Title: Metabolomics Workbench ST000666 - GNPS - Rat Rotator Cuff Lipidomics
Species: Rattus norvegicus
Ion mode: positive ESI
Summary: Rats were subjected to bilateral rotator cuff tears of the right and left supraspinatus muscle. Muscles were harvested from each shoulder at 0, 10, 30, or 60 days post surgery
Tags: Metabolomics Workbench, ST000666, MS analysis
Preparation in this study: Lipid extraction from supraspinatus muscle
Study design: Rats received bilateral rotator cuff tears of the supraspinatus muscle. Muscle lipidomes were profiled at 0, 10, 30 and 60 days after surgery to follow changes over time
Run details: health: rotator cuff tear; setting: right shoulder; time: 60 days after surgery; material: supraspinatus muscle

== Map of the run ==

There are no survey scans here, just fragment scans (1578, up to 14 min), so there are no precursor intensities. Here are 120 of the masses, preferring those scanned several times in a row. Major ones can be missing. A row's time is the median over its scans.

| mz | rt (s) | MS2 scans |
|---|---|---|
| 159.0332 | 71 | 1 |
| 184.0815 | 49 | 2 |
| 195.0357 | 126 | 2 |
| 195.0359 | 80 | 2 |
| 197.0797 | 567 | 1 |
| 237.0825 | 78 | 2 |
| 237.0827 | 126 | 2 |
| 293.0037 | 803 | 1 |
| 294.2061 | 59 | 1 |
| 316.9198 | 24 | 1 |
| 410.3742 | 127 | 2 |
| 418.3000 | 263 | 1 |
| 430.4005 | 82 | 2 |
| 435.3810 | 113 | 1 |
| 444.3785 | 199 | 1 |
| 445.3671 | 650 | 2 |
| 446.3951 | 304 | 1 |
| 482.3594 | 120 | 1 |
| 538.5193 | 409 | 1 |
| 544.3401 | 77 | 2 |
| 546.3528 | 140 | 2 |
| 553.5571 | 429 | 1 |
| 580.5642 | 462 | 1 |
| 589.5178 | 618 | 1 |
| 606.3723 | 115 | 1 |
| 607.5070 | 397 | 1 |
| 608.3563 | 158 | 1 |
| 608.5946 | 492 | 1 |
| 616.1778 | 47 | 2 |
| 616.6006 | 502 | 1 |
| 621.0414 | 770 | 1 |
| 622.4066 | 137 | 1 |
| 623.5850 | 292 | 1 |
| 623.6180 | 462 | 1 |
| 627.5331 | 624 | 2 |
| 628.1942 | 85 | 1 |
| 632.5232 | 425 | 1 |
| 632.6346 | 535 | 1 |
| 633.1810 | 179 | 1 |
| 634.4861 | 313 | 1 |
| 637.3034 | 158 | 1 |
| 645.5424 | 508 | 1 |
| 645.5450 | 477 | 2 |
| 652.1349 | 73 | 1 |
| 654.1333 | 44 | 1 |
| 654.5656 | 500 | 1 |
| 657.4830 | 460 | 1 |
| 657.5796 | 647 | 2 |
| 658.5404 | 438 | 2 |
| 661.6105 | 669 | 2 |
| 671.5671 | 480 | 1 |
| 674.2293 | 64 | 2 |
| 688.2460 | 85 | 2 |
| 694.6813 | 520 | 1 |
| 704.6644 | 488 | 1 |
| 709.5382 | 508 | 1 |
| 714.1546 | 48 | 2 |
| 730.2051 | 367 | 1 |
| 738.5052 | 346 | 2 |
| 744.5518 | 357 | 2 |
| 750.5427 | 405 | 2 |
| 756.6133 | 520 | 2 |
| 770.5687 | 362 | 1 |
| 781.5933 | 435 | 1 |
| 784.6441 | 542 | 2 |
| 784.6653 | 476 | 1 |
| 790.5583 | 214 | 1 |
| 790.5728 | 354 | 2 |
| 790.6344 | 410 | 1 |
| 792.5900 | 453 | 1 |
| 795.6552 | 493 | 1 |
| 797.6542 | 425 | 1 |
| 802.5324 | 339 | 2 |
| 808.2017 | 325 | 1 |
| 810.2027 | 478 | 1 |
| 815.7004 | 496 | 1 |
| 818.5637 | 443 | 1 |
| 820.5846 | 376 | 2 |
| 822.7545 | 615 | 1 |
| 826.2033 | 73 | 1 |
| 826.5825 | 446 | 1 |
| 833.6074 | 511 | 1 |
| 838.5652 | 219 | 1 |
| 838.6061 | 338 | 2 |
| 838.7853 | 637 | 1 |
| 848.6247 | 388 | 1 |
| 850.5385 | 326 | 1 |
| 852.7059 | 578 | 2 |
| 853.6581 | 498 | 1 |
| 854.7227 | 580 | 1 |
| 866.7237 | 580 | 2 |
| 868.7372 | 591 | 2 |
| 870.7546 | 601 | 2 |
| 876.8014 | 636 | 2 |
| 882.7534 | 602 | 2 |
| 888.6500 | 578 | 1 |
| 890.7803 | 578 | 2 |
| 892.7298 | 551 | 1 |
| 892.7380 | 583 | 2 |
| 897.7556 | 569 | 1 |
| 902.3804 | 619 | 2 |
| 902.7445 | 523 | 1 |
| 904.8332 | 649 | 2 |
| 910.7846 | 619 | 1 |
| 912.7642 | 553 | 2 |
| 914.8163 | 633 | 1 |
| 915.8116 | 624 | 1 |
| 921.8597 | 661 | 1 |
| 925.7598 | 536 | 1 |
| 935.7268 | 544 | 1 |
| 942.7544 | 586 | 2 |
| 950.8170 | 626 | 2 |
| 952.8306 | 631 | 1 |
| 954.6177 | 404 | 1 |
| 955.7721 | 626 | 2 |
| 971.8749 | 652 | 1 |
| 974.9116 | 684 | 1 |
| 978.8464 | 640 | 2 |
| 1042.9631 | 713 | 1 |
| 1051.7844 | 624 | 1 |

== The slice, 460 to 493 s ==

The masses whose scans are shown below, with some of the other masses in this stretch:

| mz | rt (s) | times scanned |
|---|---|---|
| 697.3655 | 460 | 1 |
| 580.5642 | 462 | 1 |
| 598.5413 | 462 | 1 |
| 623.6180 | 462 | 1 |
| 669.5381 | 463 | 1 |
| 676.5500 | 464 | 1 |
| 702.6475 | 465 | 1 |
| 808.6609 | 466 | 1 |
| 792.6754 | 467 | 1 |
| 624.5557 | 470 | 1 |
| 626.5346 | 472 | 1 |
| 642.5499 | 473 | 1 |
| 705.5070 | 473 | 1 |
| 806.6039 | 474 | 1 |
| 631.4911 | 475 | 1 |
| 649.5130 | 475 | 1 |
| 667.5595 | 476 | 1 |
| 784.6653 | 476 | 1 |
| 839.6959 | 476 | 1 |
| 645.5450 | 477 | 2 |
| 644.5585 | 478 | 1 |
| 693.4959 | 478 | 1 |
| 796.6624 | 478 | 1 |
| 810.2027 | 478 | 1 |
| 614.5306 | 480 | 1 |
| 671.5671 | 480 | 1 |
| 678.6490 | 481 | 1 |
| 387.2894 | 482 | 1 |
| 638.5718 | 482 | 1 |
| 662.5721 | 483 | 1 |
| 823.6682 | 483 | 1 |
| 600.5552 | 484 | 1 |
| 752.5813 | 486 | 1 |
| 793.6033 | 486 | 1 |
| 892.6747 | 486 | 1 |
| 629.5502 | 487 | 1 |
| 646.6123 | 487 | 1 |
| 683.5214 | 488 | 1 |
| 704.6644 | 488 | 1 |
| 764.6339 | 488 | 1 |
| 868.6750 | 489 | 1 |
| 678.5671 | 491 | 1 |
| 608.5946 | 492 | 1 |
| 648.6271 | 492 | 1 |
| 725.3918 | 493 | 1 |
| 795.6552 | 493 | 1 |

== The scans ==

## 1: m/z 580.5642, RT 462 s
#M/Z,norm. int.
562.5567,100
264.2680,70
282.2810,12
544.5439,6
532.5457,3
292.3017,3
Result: Level 3: Cer 18:1;O2/19:0 | C37H73NO3 | [M+H]+.
Annotated peaks:
  264.2680: C18H34N+
  544.5439: C37H70NO+
  562.5567: C37H72NO2+

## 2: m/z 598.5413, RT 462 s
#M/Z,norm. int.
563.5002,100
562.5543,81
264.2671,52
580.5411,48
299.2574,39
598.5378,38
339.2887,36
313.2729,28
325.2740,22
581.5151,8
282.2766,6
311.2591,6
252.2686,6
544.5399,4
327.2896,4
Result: Level 3: DG 33:1 | C36H68O5 | [M+NH4]+.
Annotated peaks:
  252.2686: C17H34N+
  299.2574: C18H35O3+
  311.2591: C19H35O3+
  313.2729: C19H37O3+
  325.2740: C20H37O3+
  327.2896: C20H39O3+
  339.2887: C21H39O3+
  581.5151: C36H69O5+
  598.5378: C36H72NO5+ precursor

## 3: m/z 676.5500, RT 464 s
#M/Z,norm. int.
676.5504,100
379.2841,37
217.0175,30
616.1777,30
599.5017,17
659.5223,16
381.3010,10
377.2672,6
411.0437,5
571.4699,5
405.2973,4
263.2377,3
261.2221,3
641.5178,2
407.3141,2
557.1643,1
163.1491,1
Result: Likely formula C41H70O6 ([M+NH4]+, ion C41H74NO6+). Confidence 0.94. Likely class: Glycerolipids.
Annotated peaks:
  261.2221: C18H29O+
  263.2377: C18H31O+
  377.2672: C23H37O4+
  379.2841: C23H39O4+
  381.3010: C23H41O4+
  407.3141: C25H43O4+
  571.4699: C37H63O4+
  599.5017: C39H67O4+
  641.5178: C41H69O5+
  659.5223: C41H71O6+
  676.5504: C41H74NO6+ precursor

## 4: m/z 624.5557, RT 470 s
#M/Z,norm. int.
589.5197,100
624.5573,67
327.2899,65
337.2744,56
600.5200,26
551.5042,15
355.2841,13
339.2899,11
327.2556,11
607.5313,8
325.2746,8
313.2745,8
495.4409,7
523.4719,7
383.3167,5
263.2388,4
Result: diacylglycerol; DG 17:0_18:2; C38H70O5; [M+NH4]+.
Annotated peaks:
  313.2745: C19H37O3+
  325.2746: C20H37O3+
  327.2556: C22H33NO+•
  327.2899: C20H39O3+
  337.2744: C21H37O3+
  339.2899: C21H39O3+
  355.2841: C21H39O4+
  383.3167: C23H43O4+
  495.4409: C31H59O4+
  523.4719: C33H63O4+
  551.5042: C35H67O4+
  589.5197: C38H69O4+
  607.5313: C38H71O5+
  624.5573: C38H74NO5+ precursor

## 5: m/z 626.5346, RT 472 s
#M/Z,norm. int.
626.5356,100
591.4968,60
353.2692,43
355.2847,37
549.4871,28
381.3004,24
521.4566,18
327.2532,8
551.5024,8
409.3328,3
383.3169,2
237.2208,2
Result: Ion formula C37H72NO6+; adduct and structure open. Confidence 0.98. Likely class: Glycerolipids.
Annotated peaks:
  327.2532: C19H35O4+
  353.2692: C21H37O4+
  355.2847: C21H39O4+
  381.3004: C23H41O4+
  383.3169: C23H43O4+
  409.3328: C25H45O4+
  521.4566: C33H61O4+
  549.4871: C35H65O4+
  551.5024: C35H67O4+
  591.4968: C37H67O5+
  626.5356: C37H72NO6+ precursor

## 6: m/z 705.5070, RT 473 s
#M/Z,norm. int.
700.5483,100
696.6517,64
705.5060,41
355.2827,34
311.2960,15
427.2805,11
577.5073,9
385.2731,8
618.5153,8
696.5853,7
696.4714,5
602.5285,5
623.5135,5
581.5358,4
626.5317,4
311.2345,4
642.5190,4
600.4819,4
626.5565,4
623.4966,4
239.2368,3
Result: Tentative composition C43H70NaO6+. Another ion of the same compound would help confirm this. Much of the strong signal is not assigned to this ion.

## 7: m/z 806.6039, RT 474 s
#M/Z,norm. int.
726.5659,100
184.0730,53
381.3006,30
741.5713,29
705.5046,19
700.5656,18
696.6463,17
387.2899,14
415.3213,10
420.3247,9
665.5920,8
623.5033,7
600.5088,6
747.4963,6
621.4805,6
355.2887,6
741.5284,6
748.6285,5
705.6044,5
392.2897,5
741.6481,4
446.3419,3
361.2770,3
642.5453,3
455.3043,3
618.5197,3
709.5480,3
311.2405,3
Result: Tentative composition C47H85NO7P+.

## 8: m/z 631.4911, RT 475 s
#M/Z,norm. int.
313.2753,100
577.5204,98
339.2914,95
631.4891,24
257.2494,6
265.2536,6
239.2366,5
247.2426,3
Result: Tentative composition C37H68NaO6+.
Annotated peaks:
  239.2366: C16H31O+
  265.2536: C18H33O+
  313.2753: C19H37O3+
  339.2914: C21H39O3+
  631.4891: C37H68NaO6+ precursor

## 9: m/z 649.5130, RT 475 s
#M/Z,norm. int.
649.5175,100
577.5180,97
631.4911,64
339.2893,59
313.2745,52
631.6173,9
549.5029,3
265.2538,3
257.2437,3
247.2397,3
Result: Tentative composition C41H70NaO4+. Another ion of the same compound would help confirm this.

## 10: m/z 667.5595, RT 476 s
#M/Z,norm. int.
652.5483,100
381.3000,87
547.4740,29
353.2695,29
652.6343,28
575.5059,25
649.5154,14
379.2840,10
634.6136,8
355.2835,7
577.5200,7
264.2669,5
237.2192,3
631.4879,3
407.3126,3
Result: Tentative composition C39H75N2O6+. Another ion of the same compound would help confirm this. Confidence 0.66.
Annotated peaks:
  353.2695: C21H37O4+
  355.2835: C21H39O4+
  379.2840: C23H39O4+
  381.3000: C23H41O4+
  547.4740: C35H63O4+
  575.5059: C37H67O4+
  577.5200: C37H69O4+

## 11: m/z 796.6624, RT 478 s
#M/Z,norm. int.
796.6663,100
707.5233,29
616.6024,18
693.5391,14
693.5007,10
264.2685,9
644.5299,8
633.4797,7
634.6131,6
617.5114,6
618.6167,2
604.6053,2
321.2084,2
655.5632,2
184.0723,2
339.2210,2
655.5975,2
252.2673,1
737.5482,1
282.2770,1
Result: HexCer 18:1;O2/23:1, C47H89NO8, [M+H]+; hexosylceramide by its class-specific fragments. Double-bond positions are not determined.
Annotated peaks:
  264.2685: C18H34N+
  604.6053: C40H78NO2+
  616.6024: C41H78NO2+
  618.6167: C41H80NO2+
  634.6131: C41H80NO3+
  796.6663: C47H90NO8+ precursor

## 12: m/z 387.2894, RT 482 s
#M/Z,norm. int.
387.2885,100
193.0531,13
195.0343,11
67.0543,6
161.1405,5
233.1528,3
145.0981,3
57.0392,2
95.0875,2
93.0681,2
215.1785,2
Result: Low-mass fragments fit 161.1405 C6H17N4O+, 67.0543 C5H7+.

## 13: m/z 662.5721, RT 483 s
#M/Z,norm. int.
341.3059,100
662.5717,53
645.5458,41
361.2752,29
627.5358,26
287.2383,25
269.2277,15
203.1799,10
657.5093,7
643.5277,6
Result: DG 18:0_20:4, C41H72O5, [M+NH4]+; diacylglycerol by its class-specific fragments.
Annotated peaks:
  203.1799: C15H23+
  269.2277: C20H29+
  287.2383: C20H31O+
  341.3059: C21H41O3+
  361.2752: C23H37O3+
  627.5358: C41H71O4+
  645.5458: C41H73O5+
  662.5717: C41H76NO5+ precursor

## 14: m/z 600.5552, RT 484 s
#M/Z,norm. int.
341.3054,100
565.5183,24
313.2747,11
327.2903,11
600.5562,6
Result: Likely formula C36H70O5 ([M+NH4]+, ion C36H74NO5+). Confidence 1.00. Likely class: Glycerolipids.
Annotated peaks:
  313.2747: C19H37O3+
  327.2903: C20H39O3+
  341.3054: C21H41O3+
  565.5183: C36H69O4+
  600.5562: C36H74NO5+ precursor

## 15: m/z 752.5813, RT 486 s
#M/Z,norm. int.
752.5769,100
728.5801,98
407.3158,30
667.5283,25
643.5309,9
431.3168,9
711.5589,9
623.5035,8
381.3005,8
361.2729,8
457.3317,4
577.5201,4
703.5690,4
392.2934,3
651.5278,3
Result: Candidate ion formulas, none certain: C47H78NO6+, score 0.73. Under C47H78NO6+: assigned product ions: 711.5589 C45H75O6+, 667.5283 C43H71O5+, 643.5309 C41H71O5+, 623.5035 C41H67O4+, 577.5201 C37H69O4+, 457.3317 C29H45O4+, 431.3168 C27H43O4+, 407.3158 C25H43O4+, 381.3005 C23H41O4+, 361.2729 C23H37O3+.

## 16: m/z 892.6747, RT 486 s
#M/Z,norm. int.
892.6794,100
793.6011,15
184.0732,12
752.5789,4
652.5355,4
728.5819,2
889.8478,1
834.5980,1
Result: PC 44:5, C52H94NO8P, [M+H]+; phosphatidylcholine by its class-specific fragments.
Annotated peaks:
  184.0732: C5H15NO4P+
  793.6011: C46H84NO7P+•
  892.6794: C52H95NO8P+ precursor

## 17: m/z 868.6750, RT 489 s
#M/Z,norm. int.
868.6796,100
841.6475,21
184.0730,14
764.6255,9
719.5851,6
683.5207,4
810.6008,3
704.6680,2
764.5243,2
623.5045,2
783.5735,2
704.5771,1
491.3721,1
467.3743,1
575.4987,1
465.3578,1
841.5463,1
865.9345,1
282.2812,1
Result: [M+H]+ of PC 42:3, C50H94NO8P (rule-based lipid annotation).
Annotated peaks:
  184.0730: C5H15NO4P+
  467.3743: C28H51O5+
  491.3721: C30H51O5+
  704.5771: C43H79NO4P+
  810.6008: C46H85NO8P+
  868.6796: C50H95NO8P+ precursor

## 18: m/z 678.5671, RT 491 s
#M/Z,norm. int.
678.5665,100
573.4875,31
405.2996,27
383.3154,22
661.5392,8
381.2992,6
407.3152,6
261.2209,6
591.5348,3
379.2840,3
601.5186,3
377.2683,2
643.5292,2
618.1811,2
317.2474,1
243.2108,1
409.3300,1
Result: Likely formula C41H72O6 ([M+NH4]+, ion C41H76NO6+). Confidence 0.98. Likely class: Glycerolipids.
Annotated peaks:
  261.2209: C18H29O+
  377.2683: C23H37O4+
  379.2840: C23H39O4+
  381.2992: C23H41O4+
  383.3154: C23H43O4+
  405.2996: C25H41O4+
  407.3152: C25H43O4+
  573.4875: C37H65O4+
  591.5348: C38H71O4+
  601.5186: C39H69O4+
  643.5292: C41H71O5+
  661.5392: C41H73O6+
  678.5665: C41H76NO6+ precursor

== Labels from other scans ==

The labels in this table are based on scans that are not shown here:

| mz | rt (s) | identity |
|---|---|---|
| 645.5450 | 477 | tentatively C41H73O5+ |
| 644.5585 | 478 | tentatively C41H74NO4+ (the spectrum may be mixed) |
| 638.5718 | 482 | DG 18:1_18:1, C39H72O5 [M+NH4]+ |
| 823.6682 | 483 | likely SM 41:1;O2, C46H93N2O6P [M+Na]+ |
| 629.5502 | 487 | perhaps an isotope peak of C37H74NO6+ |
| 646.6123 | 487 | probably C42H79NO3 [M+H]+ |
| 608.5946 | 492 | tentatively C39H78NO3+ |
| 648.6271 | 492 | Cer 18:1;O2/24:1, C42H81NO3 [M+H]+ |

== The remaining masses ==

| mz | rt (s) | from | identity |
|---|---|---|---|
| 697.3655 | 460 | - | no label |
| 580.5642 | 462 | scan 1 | Cer 18:1;O2/19:0, C37H73NO3 [M+H]+ |
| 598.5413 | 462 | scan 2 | DG 33:1, C36H68O5 [M+NH4]+ |
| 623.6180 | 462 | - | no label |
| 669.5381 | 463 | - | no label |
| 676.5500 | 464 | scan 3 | probably C41H70O6 [M+NH4]+ |
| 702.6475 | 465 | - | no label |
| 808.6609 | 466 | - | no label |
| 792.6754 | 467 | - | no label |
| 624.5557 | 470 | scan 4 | DG 17:0_18:2, C38H70O5 [M+NH4]+ |
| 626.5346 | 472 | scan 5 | C37H72NO6+ |
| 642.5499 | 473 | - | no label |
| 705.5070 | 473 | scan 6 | tentatively C43H70NaO6+ (the spectrum may be mixed) |
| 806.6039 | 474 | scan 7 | tentatively C47H85NO7P+ |
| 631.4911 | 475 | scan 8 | tentatively C37H68NaO6+ |
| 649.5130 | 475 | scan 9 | tentatively C41H70NaO4+ |
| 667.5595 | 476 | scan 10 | tentatively C39H75N2O6+ |
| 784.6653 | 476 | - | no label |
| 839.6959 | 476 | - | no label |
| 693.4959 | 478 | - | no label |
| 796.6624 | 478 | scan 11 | HexCer 18:1;O2/23:1, C47H89NO8 [M+H]+ |
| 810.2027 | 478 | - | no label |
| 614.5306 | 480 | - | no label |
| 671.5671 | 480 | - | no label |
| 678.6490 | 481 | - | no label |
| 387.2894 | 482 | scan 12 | no label |
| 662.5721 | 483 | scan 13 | DG 18:0_20:4, C41H72O5 [M+NH4]+ |
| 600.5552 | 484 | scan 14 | probably C36H70O5 [M+NH4]+ |
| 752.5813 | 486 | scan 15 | no label |
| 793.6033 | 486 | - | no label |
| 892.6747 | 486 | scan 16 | PC 44:5, C52H94NO8P [M+H]+ |
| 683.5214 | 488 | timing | probably [M+Na]+ of the molecule that gives 678.5671 (C41H72O6) |
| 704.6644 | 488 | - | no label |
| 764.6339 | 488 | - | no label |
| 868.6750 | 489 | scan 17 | PC 42:3, C50H94NO8P [M+H]+ |
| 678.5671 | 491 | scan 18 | probably C41H72O6 [M+NH4]+ |
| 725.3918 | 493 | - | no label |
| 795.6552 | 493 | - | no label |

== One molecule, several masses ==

- At 491 s, 2 masses probably come from one molecule, C41H72O6: 678.5671 [M+NH4]+ and 683.5214 [M+Na]+.